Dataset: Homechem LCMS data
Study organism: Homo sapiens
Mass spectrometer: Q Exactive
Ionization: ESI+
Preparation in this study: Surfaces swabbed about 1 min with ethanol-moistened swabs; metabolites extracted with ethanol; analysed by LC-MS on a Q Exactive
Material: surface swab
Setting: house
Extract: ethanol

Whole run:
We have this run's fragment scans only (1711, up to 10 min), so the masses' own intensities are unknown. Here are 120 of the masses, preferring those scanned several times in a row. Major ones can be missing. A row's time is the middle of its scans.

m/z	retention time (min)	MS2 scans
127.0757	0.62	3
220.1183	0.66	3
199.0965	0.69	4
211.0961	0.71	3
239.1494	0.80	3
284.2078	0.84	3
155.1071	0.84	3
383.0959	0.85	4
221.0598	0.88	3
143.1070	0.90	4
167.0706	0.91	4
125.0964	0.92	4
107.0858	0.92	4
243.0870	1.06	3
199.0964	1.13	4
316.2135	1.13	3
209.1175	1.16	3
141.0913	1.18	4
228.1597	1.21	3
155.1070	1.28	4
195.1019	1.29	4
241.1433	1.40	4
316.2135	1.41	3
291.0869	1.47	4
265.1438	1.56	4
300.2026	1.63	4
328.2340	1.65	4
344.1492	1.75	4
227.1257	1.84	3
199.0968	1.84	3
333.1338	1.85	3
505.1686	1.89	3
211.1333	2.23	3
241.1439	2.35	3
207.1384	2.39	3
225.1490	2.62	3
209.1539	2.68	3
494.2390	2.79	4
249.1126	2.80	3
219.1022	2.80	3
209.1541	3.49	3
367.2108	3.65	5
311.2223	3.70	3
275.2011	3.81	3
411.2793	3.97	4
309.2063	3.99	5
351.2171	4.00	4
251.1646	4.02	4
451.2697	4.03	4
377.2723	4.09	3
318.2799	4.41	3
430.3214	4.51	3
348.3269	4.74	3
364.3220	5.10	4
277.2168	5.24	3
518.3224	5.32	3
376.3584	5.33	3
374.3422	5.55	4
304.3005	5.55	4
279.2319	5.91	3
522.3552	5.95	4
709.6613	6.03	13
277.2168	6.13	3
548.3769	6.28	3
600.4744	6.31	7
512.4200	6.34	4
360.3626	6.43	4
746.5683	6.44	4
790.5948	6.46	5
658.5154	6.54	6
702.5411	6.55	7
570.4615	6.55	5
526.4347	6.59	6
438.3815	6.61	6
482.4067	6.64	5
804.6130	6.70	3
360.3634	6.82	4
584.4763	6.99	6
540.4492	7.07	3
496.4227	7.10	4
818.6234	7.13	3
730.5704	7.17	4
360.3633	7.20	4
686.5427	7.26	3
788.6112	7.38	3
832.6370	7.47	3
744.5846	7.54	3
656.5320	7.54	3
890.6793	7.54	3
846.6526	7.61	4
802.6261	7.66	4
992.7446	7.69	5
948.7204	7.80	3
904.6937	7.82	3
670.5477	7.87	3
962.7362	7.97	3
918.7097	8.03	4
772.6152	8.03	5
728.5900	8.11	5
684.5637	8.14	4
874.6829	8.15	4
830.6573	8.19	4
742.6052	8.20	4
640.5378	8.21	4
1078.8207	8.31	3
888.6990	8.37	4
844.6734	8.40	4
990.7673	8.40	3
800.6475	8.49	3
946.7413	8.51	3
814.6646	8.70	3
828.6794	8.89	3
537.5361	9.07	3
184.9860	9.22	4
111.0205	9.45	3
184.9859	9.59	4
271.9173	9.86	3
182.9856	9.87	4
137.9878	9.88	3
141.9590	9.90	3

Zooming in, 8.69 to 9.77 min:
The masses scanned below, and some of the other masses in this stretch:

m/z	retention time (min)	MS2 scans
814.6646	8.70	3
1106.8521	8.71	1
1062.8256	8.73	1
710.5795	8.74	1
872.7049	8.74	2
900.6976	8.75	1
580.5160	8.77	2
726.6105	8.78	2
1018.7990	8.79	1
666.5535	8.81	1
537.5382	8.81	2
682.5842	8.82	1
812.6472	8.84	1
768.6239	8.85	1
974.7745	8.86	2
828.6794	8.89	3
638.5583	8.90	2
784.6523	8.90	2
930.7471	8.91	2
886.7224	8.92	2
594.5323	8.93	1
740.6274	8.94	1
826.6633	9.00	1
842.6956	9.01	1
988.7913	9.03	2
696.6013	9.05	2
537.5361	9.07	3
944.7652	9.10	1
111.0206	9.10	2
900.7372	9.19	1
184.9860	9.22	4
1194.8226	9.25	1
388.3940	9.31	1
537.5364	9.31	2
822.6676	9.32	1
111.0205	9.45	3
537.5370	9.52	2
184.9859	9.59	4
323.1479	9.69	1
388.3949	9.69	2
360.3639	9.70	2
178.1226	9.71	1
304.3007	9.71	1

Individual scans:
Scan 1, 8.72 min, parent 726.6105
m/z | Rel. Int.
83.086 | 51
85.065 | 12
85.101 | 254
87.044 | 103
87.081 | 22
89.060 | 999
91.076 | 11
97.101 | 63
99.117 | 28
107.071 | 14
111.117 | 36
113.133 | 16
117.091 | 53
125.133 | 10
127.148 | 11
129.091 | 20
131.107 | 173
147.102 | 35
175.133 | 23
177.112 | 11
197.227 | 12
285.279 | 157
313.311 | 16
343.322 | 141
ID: Small ions: 131.107 C7H15O2+, 117.091 C6H13O2+, 97.101 C7H13+, 89.060 C4H9O2+, 87.044 C4H7O2+, 85.101 C6H13+, 83.086 C6H11+.

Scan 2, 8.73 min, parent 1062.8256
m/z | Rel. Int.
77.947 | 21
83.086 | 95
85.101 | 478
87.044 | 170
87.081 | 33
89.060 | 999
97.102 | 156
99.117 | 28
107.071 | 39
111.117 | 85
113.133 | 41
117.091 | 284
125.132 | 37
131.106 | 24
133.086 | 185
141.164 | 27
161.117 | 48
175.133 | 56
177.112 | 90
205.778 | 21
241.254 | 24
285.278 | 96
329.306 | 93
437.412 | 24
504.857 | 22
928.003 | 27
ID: Small ions: 133.086 C6H13O3+, 117.091 C6H13O2+, 111.117 C8H15+, 97.102 C7H13+, 89.060 C4H9O2+, 87.044 C4H7O2+, 85.101 C6H13+, 83.086 C6H11+.

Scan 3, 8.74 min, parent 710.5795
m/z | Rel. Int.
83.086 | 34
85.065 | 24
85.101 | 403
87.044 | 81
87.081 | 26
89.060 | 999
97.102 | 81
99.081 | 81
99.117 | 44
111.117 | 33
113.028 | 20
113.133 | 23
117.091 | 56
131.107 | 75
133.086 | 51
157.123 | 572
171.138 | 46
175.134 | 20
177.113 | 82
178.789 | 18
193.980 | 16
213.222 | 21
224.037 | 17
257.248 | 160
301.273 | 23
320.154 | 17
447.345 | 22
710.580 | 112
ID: Ion C38H80NO10+, likely [M+NH4]+ of C38H76O10; structure open.
Annotated peaks:
85.101 C6H13+
87.044 C4H7O2+
97.102 C7H13+
99.081 C6H11O+
99.117 C7H15+
117.091 C6H13O2+
131.107 C7H15O2+
157.123 C9H17O2+
171.138 C10H19O2+
257.248 C16H33O2+
710.580 precursor

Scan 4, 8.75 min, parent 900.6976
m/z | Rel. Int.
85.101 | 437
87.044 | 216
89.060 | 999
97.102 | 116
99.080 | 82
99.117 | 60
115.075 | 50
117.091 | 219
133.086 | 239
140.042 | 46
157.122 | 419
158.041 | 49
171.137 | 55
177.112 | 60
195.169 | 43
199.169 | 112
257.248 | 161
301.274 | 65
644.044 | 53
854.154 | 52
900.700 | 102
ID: Small ions: 157.122 C9H17O2+, 133.086 C6H13O3+, 117.091 C6H13O2+, 99.117 C7H15+, 99.080 C6H11O+, 97.102 C7H13+, 89.060 C4H9O2+, 87.044 C4H7O2+, 85.101 C6H13+.

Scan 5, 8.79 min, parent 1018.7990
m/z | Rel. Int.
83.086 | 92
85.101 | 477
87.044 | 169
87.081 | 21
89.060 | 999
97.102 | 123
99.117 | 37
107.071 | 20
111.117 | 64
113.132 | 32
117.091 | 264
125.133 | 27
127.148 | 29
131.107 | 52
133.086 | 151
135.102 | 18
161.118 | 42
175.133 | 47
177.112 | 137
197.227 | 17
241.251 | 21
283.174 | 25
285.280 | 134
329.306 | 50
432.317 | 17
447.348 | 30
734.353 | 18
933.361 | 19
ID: Ion C53H112NO16+, likely [M+NH4]+ of C53H108O16; structure open.
Annotated peaks:
83.086 C6H11+
85.101 C6H13+
87.044 C4H7O2+
89.060 C4H9O2+
97.102 C7H13+
111.117 C8H15+
117.091 C6H13O2+
131.107 C7H15O2+
133.086 C6H13O3+
161.118 C8H17O3+
175.133 C9H19O3+
177.112 C8H17O4+
285.280 C18H37O2+
329.306 C20H41O3+

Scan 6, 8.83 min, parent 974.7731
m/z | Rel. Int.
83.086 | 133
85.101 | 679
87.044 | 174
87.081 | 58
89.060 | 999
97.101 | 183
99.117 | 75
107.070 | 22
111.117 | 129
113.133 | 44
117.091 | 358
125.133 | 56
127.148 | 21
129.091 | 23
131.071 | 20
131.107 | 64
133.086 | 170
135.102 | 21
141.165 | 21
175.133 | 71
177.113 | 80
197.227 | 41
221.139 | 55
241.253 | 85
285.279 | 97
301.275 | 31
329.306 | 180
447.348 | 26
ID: Small ions: 133.086 C6H13O3+, 131.107 C7H15O2+, 125.133 C9H17+, 117.091 C6H13O2+, 111.117 C8H15+, 99.117 C7H15+, 97.101 C7H13+, 89.060 C4H9O2+, 87.081 C5H11O+, 87.044 C4H7O2+, 85.101 C6H13+, 83.086 C6H11+.

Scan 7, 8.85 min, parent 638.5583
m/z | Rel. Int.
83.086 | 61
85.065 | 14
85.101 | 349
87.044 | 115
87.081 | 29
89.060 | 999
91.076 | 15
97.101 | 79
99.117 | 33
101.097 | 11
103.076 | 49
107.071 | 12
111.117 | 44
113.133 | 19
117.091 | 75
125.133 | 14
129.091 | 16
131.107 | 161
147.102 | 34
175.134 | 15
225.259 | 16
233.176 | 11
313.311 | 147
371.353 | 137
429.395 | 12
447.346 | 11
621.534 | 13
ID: Ion C35H76NO8+, likely [M+NH4]+ of C35H72O8; structure open. Class: Organooxygen compounds.
Annotated peaks:
83.086 C6H11+
85.101 C6H13+
87.044 C4H7O2+
97.101 C7H13+
103.076 C5H11O2+
111.117 C8H15+
117.091 C6H13O2+
131.107 C7H15O2+
313.311 C20H41O2+

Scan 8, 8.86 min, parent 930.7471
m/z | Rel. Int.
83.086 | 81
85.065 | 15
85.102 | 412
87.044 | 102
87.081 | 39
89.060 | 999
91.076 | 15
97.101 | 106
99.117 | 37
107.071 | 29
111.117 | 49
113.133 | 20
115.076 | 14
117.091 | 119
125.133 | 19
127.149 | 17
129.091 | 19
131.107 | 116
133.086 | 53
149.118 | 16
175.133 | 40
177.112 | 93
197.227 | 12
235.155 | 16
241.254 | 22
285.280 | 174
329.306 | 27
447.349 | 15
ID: Ion formula probably C49H104NO14+.
Annotated peaks:
83.086 C6H11+
85.102 C6H13+
87.044 C4H7O2+
97.101 C7H13+
111.117 C8H15+
117.091 C6H13O2+
131.107 C7H15O2+
175.133 C9H19O3+
285.280 C18H37O2+

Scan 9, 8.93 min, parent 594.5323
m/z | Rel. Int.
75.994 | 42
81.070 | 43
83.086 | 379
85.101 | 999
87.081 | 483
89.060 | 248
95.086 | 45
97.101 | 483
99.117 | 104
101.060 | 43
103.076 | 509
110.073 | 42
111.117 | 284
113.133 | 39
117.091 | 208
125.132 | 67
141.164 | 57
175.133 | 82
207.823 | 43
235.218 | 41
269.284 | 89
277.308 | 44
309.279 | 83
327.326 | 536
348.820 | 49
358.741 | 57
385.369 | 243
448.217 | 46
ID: Small ions: 141.164 C10H21+, 125.132 C9H17+, 117.091 C6H13O2+, 111.117 C8H15+, 103.076 C5H11O2+, 99.117 C7H15+, 97.101 C7H13+, 89.060 C4H9O2+, 87.081 C5H11O+, 85.101 C6H13+, 83.086 C6H11+.

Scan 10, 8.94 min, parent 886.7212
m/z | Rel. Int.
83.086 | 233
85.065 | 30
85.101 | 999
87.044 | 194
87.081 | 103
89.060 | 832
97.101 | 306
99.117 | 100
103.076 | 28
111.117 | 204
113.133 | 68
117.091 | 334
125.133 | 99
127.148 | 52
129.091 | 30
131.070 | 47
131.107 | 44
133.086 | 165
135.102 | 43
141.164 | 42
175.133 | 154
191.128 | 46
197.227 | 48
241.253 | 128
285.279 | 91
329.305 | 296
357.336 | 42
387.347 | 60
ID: Tentatively CCCCCCCCCCCCCCCCCCOCCOCCOCCOCCOCCOCCOCCOCCOCCOCCOCCOCCOCCCCC or a related isomer (C47H96O13, [M+NH4]+). Class: Organooxygen compounds.
Annotated peaks:
83.086 C6H11+
85.101 C6H13+
87.044 C4H7O2+
87.081 C5H11O+
97.101 C7H13+
99.117 C7H15+
111.117 C8H15+
113.133 C8H17+
117.091 C6H13O2+
125.133 C9H17+
127.148 C9H19+
131.070 C6H11O3+
131.107 C7H15O2+
135.102 C6H15O3+
141.164 C10H21+
175.133 C9H19O3+
191.128 C9H19O4+
197.227 C14H29+
241.253 C16H33O+
285.279 C18H37O2+
329.305 C20H41O3+
357.336 C22H45O3+
387.347 C23H47O4+

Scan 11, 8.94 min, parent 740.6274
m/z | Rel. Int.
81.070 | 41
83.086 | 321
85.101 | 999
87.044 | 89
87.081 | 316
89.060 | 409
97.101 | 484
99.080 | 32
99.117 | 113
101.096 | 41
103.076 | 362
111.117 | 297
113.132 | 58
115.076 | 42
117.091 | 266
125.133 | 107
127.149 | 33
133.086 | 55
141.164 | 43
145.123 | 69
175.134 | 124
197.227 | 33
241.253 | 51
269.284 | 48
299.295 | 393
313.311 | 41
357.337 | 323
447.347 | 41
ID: Ion C40H86NO10+, likely [M+NH4]+ of C40H82O10; structure open.
Annotated peaks:
81.070 C6H9+
83.086 C6H11+
85.101 C6H13+
87.044 C4H7O2+
87.081 C5H11O+
97.101 C7H13+
99.117 C7H15+
101.096 C6H13O+
103.076 C5H11O2+
111.117 C8H15+
113.132 C8H17+
115.076 C6H11O2+
117.091 C6H13O2+
125.133 C9H17+
141.164 C10H21+
145.123 C8H17O2+
175.134 C9H19O3+
241.253 C16H33O+
269.284 C18H37O+
299.295 C19H39O2+
313.311 C20H41O2+
357.337 C22H45O3+

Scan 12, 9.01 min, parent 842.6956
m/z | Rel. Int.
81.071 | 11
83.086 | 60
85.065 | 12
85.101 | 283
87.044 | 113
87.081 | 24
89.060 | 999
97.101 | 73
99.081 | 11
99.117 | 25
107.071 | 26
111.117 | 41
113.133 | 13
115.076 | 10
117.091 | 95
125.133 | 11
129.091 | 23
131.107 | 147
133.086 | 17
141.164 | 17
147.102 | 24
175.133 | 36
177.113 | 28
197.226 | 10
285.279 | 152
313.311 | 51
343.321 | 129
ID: Ion formula probably C45H96NO12+.
Annotated peaks:
83.086 C6H11+
85.101 C6H13+
87.044 C4H7O2+
97.101 C7H13+
111.117 C8H15+
117.091 C6H13O2+
131.107 C7H15O2+
285.279 C18H37O2+
313.311 C20H41O2+
343.321 C21H43O3+

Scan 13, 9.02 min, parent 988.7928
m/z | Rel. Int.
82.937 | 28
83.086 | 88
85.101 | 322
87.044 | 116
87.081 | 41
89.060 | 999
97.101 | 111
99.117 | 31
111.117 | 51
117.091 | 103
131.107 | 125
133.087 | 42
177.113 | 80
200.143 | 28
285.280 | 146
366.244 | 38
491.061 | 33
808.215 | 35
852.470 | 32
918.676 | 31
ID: Small ions: 131.107 C7H15O2+, 117.091 C6H13O2+, 111.117 C8H15+, 97.101 C7H13+, 89.060 C4H9O2+, 87.044 C4H7O2+, 85.101 C6H13+, 83.086 C6H11+.

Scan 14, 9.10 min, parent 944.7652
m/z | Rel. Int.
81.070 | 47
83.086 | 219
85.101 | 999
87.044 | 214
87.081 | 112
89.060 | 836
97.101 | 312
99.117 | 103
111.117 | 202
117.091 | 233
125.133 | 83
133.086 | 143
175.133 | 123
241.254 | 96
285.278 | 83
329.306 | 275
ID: Small ions: 133.086 C6H13O3+, 125.133 C9H17+, 117.091 C6H13O2+, 111.117 C8H15+, 99.117 C7H15+, 97.101 C7H13+, 89.060 C4H9O2+, 87.081 C5H11O+, 87.044 C4H7O2+, 85.101 C6H13+, 83.086 C6H11+.

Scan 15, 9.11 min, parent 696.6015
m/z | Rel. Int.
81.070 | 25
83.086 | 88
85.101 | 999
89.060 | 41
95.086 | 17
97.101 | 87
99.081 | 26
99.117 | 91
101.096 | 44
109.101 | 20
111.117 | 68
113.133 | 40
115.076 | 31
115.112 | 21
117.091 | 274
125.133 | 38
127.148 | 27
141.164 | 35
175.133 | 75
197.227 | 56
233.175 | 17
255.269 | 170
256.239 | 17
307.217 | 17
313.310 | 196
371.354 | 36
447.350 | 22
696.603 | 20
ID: Ion C38H82NO9+, likely [M+NH4]+ of C38H78O9; structure open.
Structure candidates for C38H78O9 [M+NH4]+, most likely first:
CCCCCCCCCCCCCCOCC(C)OCC(C)OCC(C)OCC(C)OCC(C)OCC(C)OCC(C)OCC(C)O (in silico), p=0.19
none of these, p=0.81
Annotated peaks:
83.086 C6H11+
85.101 C6H13+
97.101 C7H13+
99.117 C7H15+
101.096 C6H13O+
111.117 C8H15+
113.133 C8H17+
117.091 C6H13O2+
175.133 C9H19O3+
197.227 C14H29+
255.269 C17H35O+
313.310 C20H41O2+
696.603 precursor

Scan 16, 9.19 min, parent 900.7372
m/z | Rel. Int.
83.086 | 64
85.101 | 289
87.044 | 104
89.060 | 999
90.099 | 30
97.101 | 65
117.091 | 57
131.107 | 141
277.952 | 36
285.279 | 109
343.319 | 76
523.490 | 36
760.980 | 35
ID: Ion C48H102NO13+, likely [M+NH4]+ of C48H98O13; structure open.
Annotated peaks:
83.086 C6H11+
85.101 C6H13+
87.044 C4H7O2+
97.101 C7H13+
117.091 C6H13O2+
131.107 C7H15O2+
285.279 C18H37O2+

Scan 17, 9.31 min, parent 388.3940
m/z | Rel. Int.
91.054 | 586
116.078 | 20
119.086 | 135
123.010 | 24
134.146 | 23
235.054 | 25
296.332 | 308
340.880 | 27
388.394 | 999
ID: [M]+ of C27H50N: N-Benzyldimethylstearyl ammonium, CCCCCCCCCCCCCCCCCC[N+](C)(C)Cc1ccccc1, or an isomer much like it.
Structure candidates for C27H50N [M]+, most likely first:
N-Benzyldimethylstearyl ammonium, CCCCCCCCCCCCCCCCCC[N+](C)(C)Cc1ccccc1, p=0.48
none of these, p=0.52
Annotated peaks:
91.054 C7H7+
119.086 C9H11+
296.332 C20H42N+
388.394 precursor

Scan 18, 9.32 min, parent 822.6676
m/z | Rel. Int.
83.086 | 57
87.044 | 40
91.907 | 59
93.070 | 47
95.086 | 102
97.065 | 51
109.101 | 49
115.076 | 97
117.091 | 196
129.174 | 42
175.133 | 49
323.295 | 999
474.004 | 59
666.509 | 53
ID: Small ions: 117.091 C6H13O2+, 115.076 C6H11O2+, 97.065 C6H9O+, 95.086 C7H11+, 83.086 C6H11+.

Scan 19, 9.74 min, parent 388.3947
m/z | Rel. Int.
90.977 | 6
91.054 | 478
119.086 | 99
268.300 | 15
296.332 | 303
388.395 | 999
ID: Composition C27H50N+; not identified further. Class: Benzene and substituted derivatives.
Annotated peaks:
91.054 C7H7+
119.086 C9H11+
296.332 C20H42N+
388.395 precursor

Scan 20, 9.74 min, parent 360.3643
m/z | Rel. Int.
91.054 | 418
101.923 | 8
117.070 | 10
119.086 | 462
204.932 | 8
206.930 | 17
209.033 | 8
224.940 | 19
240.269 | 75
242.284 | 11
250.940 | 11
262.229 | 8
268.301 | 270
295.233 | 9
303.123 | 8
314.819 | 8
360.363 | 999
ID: Tentatively (4-ethylphenyl)methyl-dimethyl-tetradecylazanium, CCCCCCCCCCCCCC[N+](C)(C)Cc1ccc(CC)cc1 or a related isomer (C25H46N, [M]+). Class: Benzene and substituted derivatives.
Structure candidates for C25H46N [M]+, most likely first:
(4-ethylphenyl)methyl-dimethyl-tetradecylazanium, CCCCCCCCCCCCCC[N+](C)(C)Cc1ccc(CC)cc1, p=0.30
Cetalkonium, CCCCCCCCCCCCCCCC[N+](C)(C)Cc1ccccc1, p=0.13
none of these, p=0.57
Annotated peaks:
91.054 C7H7+
119.086 C9H11+
240.269 C16H34N+
268.301 C18H38N+
360.363 precursor

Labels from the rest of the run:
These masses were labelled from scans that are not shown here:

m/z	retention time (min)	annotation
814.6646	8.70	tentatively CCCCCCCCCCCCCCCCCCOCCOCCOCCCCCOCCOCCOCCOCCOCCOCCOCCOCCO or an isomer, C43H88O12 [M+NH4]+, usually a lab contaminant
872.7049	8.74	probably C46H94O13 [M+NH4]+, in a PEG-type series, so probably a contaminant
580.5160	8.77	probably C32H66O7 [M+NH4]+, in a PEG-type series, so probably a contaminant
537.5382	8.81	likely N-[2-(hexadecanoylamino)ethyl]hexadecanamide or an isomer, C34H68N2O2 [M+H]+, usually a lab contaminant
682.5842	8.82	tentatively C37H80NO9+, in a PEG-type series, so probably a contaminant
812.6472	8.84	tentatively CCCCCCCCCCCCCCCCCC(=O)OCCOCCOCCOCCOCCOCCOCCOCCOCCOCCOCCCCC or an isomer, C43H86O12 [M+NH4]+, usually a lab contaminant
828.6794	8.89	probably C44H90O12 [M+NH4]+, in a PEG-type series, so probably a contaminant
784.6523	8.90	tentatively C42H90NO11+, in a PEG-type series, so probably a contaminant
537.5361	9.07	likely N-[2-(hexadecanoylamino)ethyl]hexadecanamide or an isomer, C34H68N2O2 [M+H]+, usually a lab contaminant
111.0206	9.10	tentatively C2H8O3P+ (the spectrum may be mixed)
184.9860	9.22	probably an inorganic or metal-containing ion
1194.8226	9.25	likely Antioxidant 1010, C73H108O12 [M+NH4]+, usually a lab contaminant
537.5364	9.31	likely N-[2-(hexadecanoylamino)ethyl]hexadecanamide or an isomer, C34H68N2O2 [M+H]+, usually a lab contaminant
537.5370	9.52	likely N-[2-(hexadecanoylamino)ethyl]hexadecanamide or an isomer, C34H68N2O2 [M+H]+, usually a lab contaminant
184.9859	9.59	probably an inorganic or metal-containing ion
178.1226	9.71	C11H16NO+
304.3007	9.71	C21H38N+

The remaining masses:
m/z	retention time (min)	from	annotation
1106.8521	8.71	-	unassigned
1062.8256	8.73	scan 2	unassigned
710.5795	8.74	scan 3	probably C38H76O10 [M+NH4]+
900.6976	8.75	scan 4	unassigned
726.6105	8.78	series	probably a PEG-type polymer or detergent, in a series with steps of C2H4O
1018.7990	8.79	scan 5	probably C53H108O16 [M+NH4]+
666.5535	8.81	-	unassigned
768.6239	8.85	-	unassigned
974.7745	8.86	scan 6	unassigned
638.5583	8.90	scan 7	probably C35H72O8 [M+NH4]+, in a PEG-type series, so probably a contaminant
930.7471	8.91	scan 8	tentatively C49H104NO14+
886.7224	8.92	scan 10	tentatively CCCCCCCCCCCCCCCCCCOCCOCCOCCOCCOCCOCCOCCOCCOCCOCCOCCOCCOCCCCC or an isomer, C47H96O13 [M+NH4]+, usually a lab contaminant
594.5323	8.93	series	probably a PEG-type polymer or detergent, in a series with steps of C2H4O
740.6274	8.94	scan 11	probably C40H82O10 [M+NH4]+, in a PEG-type series, so probably a contaminant
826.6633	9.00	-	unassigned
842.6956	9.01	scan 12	tentatively C45H96NO12+
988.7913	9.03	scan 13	unassigned
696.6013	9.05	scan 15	probably C38H78O9 [M+NH4]+, in a PEG-type series, so probably a contaminant
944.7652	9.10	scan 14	unassigned
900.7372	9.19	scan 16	probably C48H98O13 [M+NH4]+
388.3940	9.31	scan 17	N-Benzyldimethylstearyl ammonium or an isomer, C27H50N [M]+, usually a lab contaminant
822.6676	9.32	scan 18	unassigned
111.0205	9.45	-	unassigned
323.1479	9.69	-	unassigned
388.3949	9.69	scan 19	C27H50N+
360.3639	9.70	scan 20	tentatively (4-ethylphenyl)methyl-dimethyl-tetradecylazanium or an isomer, C25H46N [M]+, usually a lab contaminant